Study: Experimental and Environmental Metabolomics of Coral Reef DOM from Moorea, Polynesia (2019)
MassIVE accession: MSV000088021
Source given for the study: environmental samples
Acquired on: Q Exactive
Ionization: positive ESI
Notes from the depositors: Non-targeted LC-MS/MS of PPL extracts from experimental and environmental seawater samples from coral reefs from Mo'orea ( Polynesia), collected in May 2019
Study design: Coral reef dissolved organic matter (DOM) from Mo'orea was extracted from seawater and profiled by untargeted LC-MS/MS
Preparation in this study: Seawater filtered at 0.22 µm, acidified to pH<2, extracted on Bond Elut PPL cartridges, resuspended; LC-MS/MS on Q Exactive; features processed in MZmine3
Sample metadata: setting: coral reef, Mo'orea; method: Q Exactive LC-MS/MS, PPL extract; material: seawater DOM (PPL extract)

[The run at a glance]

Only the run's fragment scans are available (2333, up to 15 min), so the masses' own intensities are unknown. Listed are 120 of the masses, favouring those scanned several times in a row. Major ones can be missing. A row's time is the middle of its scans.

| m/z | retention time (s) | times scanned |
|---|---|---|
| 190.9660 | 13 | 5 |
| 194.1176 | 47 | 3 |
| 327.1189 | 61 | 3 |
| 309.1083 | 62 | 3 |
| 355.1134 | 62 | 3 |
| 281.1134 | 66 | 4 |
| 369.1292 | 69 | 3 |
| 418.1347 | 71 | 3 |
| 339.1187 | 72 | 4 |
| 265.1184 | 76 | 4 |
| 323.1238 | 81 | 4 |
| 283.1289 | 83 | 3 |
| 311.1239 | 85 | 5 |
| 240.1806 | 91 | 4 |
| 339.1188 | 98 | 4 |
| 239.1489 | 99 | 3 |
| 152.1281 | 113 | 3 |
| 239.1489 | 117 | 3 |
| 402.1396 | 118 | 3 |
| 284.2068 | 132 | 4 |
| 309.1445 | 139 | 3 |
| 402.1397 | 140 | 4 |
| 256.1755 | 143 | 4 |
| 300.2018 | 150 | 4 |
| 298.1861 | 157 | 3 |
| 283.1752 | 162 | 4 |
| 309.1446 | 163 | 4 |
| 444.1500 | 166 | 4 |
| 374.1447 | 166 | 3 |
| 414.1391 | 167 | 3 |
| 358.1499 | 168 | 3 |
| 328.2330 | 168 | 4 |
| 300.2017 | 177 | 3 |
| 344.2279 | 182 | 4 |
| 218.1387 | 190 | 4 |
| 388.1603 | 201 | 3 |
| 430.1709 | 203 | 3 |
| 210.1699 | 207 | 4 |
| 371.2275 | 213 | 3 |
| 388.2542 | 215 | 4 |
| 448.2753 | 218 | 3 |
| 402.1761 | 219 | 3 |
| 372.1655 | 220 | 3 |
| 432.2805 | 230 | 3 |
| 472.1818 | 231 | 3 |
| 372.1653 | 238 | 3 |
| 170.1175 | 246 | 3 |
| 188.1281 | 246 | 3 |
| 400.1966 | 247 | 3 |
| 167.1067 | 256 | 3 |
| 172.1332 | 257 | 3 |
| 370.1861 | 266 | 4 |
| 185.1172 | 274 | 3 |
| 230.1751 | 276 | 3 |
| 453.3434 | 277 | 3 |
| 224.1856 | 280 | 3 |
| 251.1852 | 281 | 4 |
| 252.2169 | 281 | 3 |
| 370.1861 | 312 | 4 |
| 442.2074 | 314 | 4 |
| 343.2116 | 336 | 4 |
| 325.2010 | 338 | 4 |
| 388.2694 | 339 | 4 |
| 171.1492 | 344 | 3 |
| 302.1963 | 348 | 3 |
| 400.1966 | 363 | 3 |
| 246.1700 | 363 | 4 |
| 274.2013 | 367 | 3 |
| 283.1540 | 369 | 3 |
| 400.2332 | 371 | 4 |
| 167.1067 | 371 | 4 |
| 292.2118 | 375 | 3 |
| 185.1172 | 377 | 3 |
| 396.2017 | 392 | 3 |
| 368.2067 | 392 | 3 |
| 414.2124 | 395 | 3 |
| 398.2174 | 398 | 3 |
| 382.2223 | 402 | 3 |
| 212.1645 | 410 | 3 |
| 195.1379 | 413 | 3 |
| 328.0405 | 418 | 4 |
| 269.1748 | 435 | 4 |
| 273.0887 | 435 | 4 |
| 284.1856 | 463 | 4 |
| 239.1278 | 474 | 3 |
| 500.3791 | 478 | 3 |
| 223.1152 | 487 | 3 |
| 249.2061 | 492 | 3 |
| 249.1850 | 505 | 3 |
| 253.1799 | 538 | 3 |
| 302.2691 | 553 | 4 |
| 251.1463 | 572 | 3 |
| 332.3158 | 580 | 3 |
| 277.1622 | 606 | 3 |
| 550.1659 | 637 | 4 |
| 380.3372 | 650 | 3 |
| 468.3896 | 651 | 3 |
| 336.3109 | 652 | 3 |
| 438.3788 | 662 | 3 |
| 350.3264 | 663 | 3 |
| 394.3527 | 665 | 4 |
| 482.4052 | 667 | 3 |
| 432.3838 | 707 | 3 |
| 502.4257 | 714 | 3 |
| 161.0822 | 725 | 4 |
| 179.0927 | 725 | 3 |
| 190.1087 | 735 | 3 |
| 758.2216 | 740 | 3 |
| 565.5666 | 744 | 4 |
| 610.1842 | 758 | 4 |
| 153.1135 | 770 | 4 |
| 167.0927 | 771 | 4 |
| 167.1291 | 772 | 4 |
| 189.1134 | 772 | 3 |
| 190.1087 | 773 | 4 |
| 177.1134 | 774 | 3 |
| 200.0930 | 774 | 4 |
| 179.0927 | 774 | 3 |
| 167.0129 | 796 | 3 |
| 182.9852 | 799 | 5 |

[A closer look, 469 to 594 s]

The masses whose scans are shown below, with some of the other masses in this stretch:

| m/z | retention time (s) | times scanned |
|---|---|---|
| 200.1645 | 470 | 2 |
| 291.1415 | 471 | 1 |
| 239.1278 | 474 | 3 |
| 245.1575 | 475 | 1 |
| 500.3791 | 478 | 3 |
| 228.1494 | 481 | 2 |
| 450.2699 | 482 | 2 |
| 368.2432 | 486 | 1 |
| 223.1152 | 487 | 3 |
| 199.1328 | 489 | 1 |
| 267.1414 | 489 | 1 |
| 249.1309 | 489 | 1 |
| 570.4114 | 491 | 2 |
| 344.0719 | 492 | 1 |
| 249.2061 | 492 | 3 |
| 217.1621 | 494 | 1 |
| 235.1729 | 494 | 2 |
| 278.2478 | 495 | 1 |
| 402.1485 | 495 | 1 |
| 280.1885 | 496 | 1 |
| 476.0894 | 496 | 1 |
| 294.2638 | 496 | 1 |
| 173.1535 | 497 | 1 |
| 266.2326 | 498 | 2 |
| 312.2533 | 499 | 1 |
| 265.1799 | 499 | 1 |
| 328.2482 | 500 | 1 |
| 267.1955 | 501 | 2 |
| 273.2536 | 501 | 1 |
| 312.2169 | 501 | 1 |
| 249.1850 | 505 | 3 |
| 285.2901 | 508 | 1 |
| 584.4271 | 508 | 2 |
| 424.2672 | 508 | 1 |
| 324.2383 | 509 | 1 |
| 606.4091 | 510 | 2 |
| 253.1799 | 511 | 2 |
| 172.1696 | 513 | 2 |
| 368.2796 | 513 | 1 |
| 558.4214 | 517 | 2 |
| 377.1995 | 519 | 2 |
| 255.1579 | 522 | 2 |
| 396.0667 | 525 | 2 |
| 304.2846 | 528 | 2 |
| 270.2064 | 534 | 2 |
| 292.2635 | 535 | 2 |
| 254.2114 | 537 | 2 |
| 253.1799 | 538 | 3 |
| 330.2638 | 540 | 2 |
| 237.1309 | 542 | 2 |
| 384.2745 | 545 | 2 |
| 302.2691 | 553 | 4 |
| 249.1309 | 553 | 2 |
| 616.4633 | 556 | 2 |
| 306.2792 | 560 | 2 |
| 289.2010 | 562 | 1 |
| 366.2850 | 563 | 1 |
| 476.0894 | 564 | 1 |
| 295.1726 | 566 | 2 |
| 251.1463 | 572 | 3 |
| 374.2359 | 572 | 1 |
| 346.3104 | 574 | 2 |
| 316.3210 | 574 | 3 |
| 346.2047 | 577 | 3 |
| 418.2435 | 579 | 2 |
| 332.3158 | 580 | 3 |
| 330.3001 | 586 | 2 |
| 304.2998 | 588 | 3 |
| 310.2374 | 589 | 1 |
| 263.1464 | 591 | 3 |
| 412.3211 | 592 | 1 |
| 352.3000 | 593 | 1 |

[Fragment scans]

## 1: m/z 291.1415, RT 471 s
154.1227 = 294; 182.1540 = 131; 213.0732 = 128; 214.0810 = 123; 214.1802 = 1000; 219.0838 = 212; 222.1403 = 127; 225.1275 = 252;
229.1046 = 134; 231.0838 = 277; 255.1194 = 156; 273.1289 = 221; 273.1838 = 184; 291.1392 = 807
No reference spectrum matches. No formula scored well. Losses from the precursor: 2 H2O to 255.1194. Fragments with one fitting formula: 154.1227 C9H16NO+.

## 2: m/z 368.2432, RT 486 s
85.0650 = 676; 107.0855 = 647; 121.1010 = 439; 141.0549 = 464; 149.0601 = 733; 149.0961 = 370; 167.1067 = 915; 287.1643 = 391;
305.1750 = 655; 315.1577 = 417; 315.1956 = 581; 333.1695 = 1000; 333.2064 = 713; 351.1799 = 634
The ion is C20H34NO5+. (p = 1.00).
Annotated peaks:
- 333.2064 = C20H29O4+ (loss of H2O + NH3)
- 315.1956 = C20H27O3+ (loss of 2 H2O + NH3)
- 305.1750 = C18H25O4+
- 287.1643 = C18H23O3+
- 167.1067 = C10H15O2+
- 149.0961 = C10H13O+
- 149.0601 = C9H9O2+
- 141.0549 = C7H9O3+
- 121.1010 = C9H13+
- 107.0855 = C8H11+
- 85.0650 = C5H9O+

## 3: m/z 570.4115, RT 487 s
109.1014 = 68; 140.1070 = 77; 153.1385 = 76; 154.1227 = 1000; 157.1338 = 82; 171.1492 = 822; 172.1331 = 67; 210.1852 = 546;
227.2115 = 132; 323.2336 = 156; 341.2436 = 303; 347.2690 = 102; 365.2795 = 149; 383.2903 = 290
Ion formula probably C30H56N3O7+. (p = 0.75).
Annotated peaks:
- 383.2903 = C21H39N2O4+
- 365.2795 = C21H37N2O3+
- 347.2690 = C21H35N2O2+
- 341.2436 = C18H33N2O4+
- 323.2336 = C18H31N2O3+
- 227.2115 = C13H27N2O+
- 210.1852 = C13H24NO+
- 172.1331 = C9H18NO2+
- 171.1492 = C9H19N2O+
- 157.1338 = C8H17N2O+
- 154.1227 = C9H16NO+
- 153.1385 = C9H17N2+
- 140.1070 = C8H14NO+
- 109.1014 = C8H13+

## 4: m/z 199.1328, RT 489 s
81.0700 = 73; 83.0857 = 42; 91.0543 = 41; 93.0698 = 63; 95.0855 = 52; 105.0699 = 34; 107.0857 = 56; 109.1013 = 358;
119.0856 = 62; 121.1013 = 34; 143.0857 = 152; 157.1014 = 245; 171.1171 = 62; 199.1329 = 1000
Ion C11H19O3+, likely [M+H]+ of C11H18O3; structure open. (p = 0.89).
Annotated peaks:
- 199.1329 = C11H19O3+ (precursor)
- 121.1013 = C9H13+ (loss of C2H6O3)
- 119.0856 = C9H11+
- 109.1013 = C8H13+ (loss of C3H6O3)
- 107.0857 = C8H11+ (loss of C3H8O3)
- 105.0699 = C8H9+
- 95.0855 = C7H11+
- 93.0698 = C7H9+
- 91.0543 = C7H7+
- 83.0857 = C6H11+
- 81.0700 = C6H9+

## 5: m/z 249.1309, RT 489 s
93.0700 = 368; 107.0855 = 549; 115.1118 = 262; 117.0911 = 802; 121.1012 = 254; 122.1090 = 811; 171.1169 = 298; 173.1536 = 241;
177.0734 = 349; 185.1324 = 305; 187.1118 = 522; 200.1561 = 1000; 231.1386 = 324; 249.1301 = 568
Ion formula probably C15H21OS+. This scan alone may not settle the call. (p = 0.87).
Annotated peaks:
- 249.1301 = C15H21OS+ (precursor)
- 200.1561 = C15H20+•
- 187.1118 = C13H15O+ (loss of C2H6S)
- 185.1324 = C14H17+ (loss of CH4OS)
- 177.0734 = C11H13S+ (loss of C4H8O)
- 171.1169 = C13H15+ (loss of C2H6OS)
- 121.1012 = C9H13+
- 115.1118 = C7H15O+
- 107.0855 = C8H11+
- 93.0700 = C7H9+

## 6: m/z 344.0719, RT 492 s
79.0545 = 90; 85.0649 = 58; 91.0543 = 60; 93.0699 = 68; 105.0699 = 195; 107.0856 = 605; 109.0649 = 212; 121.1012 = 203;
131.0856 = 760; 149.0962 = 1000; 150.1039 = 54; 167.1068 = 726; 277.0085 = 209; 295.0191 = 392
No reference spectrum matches. Tentative formulas, best first: C15H19ClNO4S+ 0.16. Fragments with one fitting formula: 131.0856 C10H11+, 121.1012 C9H13+, 109.0649 C7H9O+, 107.0856 C8H11+, 105.0699 C8H9+, 93.0699 C7H9+, 91.0543 C7H7+, 85.0649 C5H9O+, 79.0545 C6H7+.

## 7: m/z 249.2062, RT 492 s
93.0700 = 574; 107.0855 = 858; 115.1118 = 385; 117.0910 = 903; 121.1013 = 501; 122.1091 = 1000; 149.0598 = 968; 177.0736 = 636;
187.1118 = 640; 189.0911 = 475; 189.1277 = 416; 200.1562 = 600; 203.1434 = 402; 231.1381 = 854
Ion formula probably C13H29O4+.

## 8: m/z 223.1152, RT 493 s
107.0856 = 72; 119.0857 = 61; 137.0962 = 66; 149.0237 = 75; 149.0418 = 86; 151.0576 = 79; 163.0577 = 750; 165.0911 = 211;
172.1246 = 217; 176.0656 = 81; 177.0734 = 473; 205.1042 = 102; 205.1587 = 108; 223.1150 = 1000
Ion C13H19OS+, likely [M+H]+ of C13H18OS; structure open. (p = 0.84).
Annotated peaks:
- 223.1150 = C13H19OS+ (precursor)
- 205.1042 = C13H17S+ (loss of H2O)
- 177.0734 = C11H13S+ (loss of C2H6O)
- 176.0656 = C11H12S+•
- 172.1246 = C13H16+•
- 163.0577 = C10H11S+ (loss of C3H8O)
- 151.0576 = C9H11S+ (loss of C4H8O)
- 149.0418 = C9H9S+ (loss of C4H10O)
- 137.0962 = C9H13O+ (loss of C4H6S)
- 119.0857 = C9H11+
- 107.0856 = C8H11+

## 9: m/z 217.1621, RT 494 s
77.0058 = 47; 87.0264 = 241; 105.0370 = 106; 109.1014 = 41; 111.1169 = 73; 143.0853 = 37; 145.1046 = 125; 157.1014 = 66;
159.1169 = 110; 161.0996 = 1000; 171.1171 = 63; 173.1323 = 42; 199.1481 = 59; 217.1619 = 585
Ion formula probably C12H25OS+. This ion alone may not settle the call. (p = 0.88).
Annotated peaks:
- 217.1619 = C12H25OS+ (precursor)
- 161.0996 = C8H17OS+ (loss of C4H8)
- 145.1046 = C8H17S+ (loss of C4H8O)
- 111.1169 = C8H15+
- 109.1014 = C8H13+
- 105.0370 = C4H9OS+
- 87.0264 = C4H7S+
- 77.0058 = C2H5OS+

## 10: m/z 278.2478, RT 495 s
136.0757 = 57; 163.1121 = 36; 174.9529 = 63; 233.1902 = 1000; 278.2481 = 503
The ion is C18H32NO+. This scan alone may not settle the call. (p = 0.97).
Annotated peaks:
- 278.2481 = C18H32NO+ (precursor)
- 233.1902 = C16H25O+ (loss of C2H7N)
- 136.0757 = C8H10NO+

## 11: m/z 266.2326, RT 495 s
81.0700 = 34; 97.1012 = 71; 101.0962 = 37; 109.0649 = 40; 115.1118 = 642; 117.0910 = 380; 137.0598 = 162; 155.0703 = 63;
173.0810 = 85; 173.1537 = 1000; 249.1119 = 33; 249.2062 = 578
Tentatively Tri(propylene glycol) butyl ether, CCCCOCC(C)OCC(C)OCC(C)O (C13H28O4, [M+NH4]+). (p = 0.70). Class: Organooxygen compounds.
Annotated peaks:
- 249.2062 = C13H29O4+ (loss of NH3)
- 173.1537 = C10H21O2+
- 117.0910 = C6H13O2+
- 115.1118 = C7H15O+
- 109.0649 = C7H9O+
- 97.1012 = C7H13+
Ranked candidates for C13H28O4 [M+NH4]+:
- Tri(propylene glycol) butyl ether, CCCCOCC(C)OCC(C)OCC(C)O, p=0.70
- 3-[3-(3-butoxypropoxy)propoxy]propan-1-ol, CCCCOCCCOCCCOCCCO, p=0.08
- other, p=0.22

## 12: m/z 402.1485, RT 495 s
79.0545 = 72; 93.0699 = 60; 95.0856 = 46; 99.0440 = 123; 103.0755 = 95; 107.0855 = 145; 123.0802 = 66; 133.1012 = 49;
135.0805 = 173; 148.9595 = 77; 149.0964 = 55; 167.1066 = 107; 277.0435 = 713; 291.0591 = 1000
Ion formula probably C15H33BrNO6+. (p = 0.80).
Annotated peaks:
- 291.0591 = C12H20BrO3+
- 167.1066 = C10H15O2+
- 149.0964 = C10H13O+
- 148.9595 = C4H6BrO+
- 135.0805 = C9H11O+
- 133.1012 = C10H13+
- 123.0802 = C8H11O+
- 107.0855 = C8H11+
- 103.0755 = C5H11O2+
- 99.0440 = C5H7O2+
- 95.0856 = C7H11+
- 93.0699 = C7H9+
- 79.0545 = C6H7+

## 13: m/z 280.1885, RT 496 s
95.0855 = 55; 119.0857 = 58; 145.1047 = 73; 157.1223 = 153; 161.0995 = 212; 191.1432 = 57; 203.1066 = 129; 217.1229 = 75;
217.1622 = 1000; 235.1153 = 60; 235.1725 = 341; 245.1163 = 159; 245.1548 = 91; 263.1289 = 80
The ion is C14H27NNaO3+. This ion alone may not settle the call.

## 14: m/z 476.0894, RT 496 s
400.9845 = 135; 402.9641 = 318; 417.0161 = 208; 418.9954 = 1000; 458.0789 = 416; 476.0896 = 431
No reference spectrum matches. No formula scored well. Losses from the precursor: H2O to 458.0789, C3H9N to 417.0161.

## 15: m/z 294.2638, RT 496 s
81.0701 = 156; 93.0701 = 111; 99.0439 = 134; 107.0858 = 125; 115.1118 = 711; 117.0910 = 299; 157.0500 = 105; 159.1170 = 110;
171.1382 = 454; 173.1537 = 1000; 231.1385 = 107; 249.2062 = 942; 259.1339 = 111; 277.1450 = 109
Ion C15H36NO4+, likely [M+NH4]+ of C15H32O4; structure open. (p = 0.87).
Annotated peaks:
- 249.2062 = C13H29O4+ (loss of C2H7N)
- 117.0910 = C6H13O2+
- 115.1118 = C7H15O+
- 107.0858 = C8H11+
- 99.0439 = C5H7O2+
- 93.0701 = C7H9+
- 81.0701 = C6H9+

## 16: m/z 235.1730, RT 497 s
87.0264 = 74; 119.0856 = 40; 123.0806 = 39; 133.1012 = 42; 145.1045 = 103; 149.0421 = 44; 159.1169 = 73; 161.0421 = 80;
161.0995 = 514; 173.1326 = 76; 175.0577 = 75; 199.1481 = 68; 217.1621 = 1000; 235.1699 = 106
Ion C12H27O2S+, likely [M+H]+ of C12H26O2S; structure open. (p = 0.72).
Annotated peaks:
- 217.1621 = C12H25OS+ (loss of H2O)
- 161.0995 = C8H17OS+ (loss of C4H10O)
- 145.1045 = C8H17S+ (loss of C4H10O2)
- 87.0264 = C4H7S+

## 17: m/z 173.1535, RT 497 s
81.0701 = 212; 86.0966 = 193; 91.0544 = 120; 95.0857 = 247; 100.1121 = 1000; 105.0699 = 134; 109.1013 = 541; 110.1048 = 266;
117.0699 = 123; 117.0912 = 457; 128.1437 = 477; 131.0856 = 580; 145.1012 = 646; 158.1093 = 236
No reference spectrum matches. No formula scored well. Losses from the precursor: C4H8 to 117.0912. Fragments with one fitting formula: 128.1437 C8H18N+, 117.0912 C6H13O2+, 100.1121 C6H14N+.

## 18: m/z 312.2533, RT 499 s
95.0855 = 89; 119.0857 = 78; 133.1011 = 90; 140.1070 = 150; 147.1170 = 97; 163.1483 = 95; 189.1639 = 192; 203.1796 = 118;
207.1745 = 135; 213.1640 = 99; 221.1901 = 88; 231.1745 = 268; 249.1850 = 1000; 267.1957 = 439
Ion C18H34NO3+, likely [M+NH4]+ of C18H30O3; structure open. (p = 0.88).
Annotated peaks:
- 267.1957 = C16H27O3+ (loss of C2H7N)
- 249.1850 = C16H25O2+
- 231.1745 = C16H23O+
- 221.1901 = C15H25O+ (loss of C3H9NO2)
- 213.1640 = C16H21+
- 207.1745 = C14H23O+
- 203.1796 = C15H23+
- 163.1483 = C12H19+
- 147.1170 = C11H15+
- 133.1011 = C10H13+
- 119.0857 = C9H11+
- 95.0855 = C7H11+

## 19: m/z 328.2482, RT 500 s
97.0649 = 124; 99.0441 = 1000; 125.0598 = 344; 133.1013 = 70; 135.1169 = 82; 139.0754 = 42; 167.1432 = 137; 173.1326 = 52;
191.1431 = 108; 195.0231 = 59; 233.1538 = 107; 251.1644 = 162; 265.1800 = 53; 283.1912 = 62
The ion is C18H34NO4+. This scan alone may not settle the call. (p = 0.95).
Annotated peaks:
- 283.1912 = C16H27O4+ (loss of C2H7N)
- 265.1800 = C16H25O3+
- 251.1644 = C15H23O3+
- 233.1538 = C15H21O2+
- 173.1326 = C13H17+
- 167.1432 = C11H19O+
- 139.0754 = C8H11O2+
- 135.1169 = C10H15+
- 133.1013 = C10H13+
- 125.0598 = C7H9O2+
- 99.0441 = C5H7O2+
- 97.0649 = C6H9O+

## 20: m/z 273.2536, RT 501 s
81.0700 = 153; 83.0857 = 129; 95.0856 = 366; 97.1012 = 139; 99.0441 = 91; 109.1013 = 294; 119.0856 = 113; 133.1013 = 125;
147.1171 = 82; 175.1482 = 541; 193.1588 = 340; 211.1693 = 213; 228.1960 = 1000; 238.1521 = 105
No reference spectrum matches. Tentative formulas, best first: C15H33N2O2+ 0.14. Losses from the precursor: C2H7N to 228.1960. Fragments with one fitting formula: 109.1013 C8H13+, 97.1012 C7H13+, 95.0856 C7H11+, 83.0857 C6H11+, 81.0700 C6H9+.

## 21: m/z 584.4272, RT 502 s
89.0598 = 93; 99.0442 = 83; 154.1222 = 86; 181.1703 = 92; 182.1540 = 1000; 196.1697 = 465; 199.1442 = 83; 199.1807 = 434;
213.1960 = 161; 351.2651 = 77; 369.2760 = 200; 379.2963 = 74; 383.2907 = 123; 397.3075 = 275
Ion formula probably C31H58N3O7+. This ion alone may not settle the call. (p = 0.64).
Annotated peaks:
- 397.3075 = C22H41N2O4+
- 383.2907 = C21H39N2O4+
- 379.2963 = C22H39N2O3+
- 369.2760 = C20H37N2O4+
- 351.2651 = C20H35N2O3+
- 213.1960 = C12H25N2O+
- 199.1807 = C11H23N2O+
- 199.1442 = C10H19N2O2+
- 196.1697 = C12H22NO+
- 182.1540 = C11H20NO+
- 181.1703 = C11H21N2+
- 154.1222 = C9H16NO+
- 99.0442 = C5H7O2+

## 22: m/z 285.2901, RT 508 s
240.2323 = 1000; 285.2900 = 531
[M+H]+ of C17H36N2O; probably N-[3-(Dimethylamino)propyl]dodecanamide, CCCCCCCCCCCC(=O)NCCCN(C)C or a near isomer. (p = 0.88). Class: Fatty Acyls.
Annotated peaks:
- 285.2900 = C17H37N2O+ (precursor)
- 240.2323 = C15H30NO+ (loss of C2H7N)

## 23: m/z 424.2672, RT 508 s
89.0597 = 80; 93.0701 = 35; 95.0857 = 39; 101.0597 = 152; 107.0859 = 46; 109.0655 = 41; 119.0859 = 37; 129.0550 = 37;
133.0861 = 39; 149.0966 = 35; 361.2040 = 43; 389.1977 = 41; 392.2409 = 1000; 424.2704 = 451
Ion formula probably C21H39NNaO6+. (p = 0.64).
Annotated peaks:
- 424.2704 = C21H39NNaO6+ (precursor)
- 392.2409 = C20H35NNaO5+ (loss of CH4O)
- 109.0655 = C7H9O+
- 107.0859 = C8H11+
- 101.0597 = C5H9O2+

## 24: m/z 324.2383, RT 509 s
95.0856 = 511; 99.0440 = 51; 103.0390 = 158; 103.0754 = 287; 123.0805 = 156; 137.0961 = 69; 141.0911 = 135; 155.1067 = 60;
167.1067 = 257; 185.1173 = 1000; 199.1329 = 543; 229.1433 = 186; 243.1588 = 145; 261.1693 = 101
Ion C15H34NO6+, likely [M+NH4]+ of C15H30O6; structure open. (p = 0.90).
Annotated peaks:
- 261.1693 = C13H25O5+
- 243.1588 = C13H23O4+
- 229.1433 = C12H21O4+
- 167.1067 = C10H15O2+
- 155.1067 = C9H15O2+
- 141.0911 = C8H13O2+
- 137.0961 = C9H13O+
- 123.0805 = C8H11O+
- 103.0754 = C5H11O2+
- 103.0390 = C4H7O3+
- 99.0440 = C5H7O2+
- 95.0856 = C7H11+

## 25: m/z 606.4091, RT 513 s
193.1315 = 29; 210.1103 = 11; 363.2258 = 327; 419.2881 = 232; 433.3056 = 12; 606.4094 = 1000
Ion formula probably C31H57N3NaO7+. (p = 0.74).
Annotated peaks:
- 606.4094 = C31H57N3NaO7+ (precursor)
- 419.2881 = C22H40N2NaO4+
- 363.2258 = C18H32N2NaO4+
- 193.1315 = C9H18N2NaO+

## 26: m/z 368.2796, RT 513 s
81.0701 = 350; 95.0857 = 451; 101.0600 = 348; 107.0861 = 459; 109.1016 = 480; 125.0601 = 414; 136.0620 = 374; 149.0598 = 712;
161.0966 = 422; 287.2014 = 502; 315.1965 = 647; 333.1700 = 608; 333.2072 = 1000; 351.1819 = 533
Ion C21H38NO4+, likely [M+NH4]+ of C21H34O4; structure open. (p = 0.76).
Annotated peaks:
- 287.2014 = C19H27O2+
- 161.0966 = C11H13O+
- 149.0598 = C9H9O2+
- 125.0601 = C7H9O2+
- 109.1016 = C8H13+
- 107.0861 = C8H11+
- 101.0600 = C5H9O2+
- 95.0857 = C7H11+
- 81.0701 = C6H9+

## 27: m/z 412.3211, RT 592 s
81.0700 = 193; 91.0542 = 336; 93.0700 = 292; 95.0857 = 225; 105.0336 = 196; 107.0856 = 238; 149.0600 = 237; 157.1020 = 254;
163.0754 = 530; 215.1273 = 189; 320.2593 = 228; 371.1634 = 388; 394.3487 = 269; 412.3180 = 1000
The ion is C27H42NO2+. This scan alone may not settle the call. (p = 0.98).
Annotated peaks:
- 412.3180 = C27H42NO2+ (precursor)
- 320.2593 = C20H34NO2+ (loss of C7H8)
- 163.0754 = C10H11O2+
- 157.1020 = C12H13+
- 149.0600 = C9H9O2+
- 107.0856 = C8H11+
- 105.0336 = C7H5O+
- 95.0857 = C7H11+
- 93.0700 = C7H9+
- 91.0542 = C7H7+
- 81.0700 = C6H9+

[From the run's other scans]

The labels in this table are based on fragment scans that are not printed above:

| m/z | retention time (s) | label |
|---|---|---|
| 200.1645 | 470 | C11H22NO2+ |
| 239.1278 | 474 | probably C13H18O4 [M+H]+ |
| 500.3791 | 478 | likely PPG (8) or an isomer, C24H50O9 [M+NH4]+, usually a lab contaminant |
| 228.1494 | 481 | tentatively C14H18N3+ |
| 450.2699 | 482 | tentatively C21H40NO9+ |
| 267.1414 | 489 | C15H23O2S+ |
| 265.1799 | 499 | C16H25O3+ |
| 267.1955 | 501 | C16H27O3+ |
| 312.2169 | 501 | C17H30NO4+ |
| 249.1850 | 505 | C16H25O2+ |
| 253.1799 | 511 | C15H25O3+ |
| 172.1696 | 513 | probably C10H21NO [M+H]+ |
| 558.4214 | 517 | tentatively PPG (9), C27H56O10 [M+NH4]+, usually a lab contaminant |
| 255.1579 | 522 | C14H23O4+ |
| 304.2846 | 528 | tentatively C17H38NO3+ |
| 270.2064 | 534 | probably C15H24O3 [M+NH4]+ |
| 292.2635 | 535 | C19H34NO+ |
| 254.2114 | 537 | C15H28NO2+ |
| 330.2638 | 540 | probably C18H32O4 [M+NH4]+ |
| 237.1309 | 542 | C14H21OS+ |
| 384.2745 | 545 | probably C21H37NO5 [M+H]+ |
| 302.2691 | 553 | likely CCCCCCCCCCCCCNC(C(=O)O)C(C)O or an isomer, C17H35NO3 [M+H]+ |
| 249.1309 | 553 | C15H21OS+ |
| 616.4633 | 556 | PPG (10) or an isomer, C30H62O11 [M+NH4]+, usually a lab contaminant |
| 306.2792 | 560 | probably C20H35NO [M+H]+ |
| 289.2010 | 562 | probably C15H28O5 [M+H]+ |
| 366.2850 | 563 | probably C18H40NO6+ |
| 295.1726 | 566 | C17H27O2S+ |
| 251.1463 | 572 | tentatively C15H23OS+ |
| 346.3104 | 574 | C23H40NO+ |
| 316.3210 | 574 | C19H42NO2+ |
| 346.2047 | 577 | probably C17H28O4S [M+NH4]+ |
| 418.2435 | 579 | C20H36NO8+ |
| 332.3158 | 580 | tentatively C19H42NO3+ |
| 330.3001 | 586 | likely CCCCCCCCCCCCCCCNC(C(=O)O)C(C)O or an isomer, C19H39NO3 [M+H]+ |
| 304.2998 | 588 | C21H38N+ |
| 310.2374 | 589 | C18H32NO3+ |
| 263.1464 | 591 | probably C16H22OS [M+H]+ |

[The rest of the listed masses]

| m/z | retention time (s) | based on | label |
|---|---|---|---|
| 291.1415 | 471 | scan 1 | unlabelled |
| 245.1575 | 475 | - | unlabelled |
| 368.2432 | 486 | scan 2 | C20H34NO5+ |
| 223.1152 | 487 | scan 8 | probably C13H18OS [M+H]+ |
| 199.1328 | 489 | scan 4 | probably C11H18O3 [M+H]+ |
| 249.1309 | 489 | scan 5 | tentatively C15H21OS+ |
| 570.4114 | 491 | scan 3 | tentatively C30H56N3O7+ |
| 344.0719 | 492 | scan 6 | unlabelled |
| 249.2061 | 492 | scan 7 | tentatively C13H29O4+ |
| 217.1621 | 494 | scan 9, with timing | probably [M+H-H2O]+ of the molecule that gives 235.1729 (C12H26O2S) |
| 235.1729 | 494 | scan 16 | probably C12H26O2S [M+H]+ |
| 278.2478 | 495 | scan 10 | probably C18H32NO+ |
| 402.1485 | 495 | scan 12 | tentatively C15H33BrNO6+ |
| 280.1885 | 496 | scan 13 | probably C14H27NNaO3+ |
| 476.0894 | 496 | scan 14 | unlabelled |
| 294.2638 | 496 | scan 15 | probably C15H32O4 [M+NH4]+ |
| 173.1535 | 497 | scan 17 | unlabelled |
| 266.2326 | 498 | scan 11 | tentatively Tri(propylene glycol) butyl ether, C13H28O4 [M+NH4]+, usually a lab contaminant |
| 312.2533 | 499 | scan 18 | probably C18H30O3 [M+NH4]+ |
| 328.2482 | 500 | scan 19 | probably C18H34NO4+ |
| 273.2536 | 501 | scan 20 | unlabelled |
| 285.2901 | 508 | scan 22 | likely N-[3-(Dimethylamino)propyl]dodecanamide or an isomer, C17H36N2O [M+H]+, usually a lab contaminant |
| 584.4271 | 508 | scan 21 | tentatively C31H58N3O7+ |
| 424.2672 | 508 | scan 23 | tentatively C21H39NNaO6+ |
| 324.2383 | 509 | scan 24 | probably C15H30O6 [M+NH4]+ |
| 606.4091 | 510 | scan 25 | tentatively C31H57N3NaO7+ |
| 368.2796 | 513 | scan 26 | probably C21H34O4 [M+NH4]+ |
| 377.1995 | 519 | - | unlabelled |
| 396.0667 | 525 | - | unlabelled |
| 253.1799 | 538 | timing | probably [M+H]+ of the molecule that gives 270.2064 (C15H24O3) |
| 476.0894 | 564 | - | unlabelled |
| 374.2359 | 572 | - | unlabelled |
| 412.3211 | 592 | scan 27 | probably C27H42NO2+ |
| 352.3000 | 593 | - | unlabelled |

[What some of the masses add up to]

- At 494 s, 2 masses probably come from one molecule, C12H26O2S: 235.1729 [M+H]+ and 217.1621 [M+H-H2O]+.
- At 534 s, 2 masses probably come from one molecule, C15H24O3: 270.2064 [M+NH4]+ and 253.1799 [M+H]+.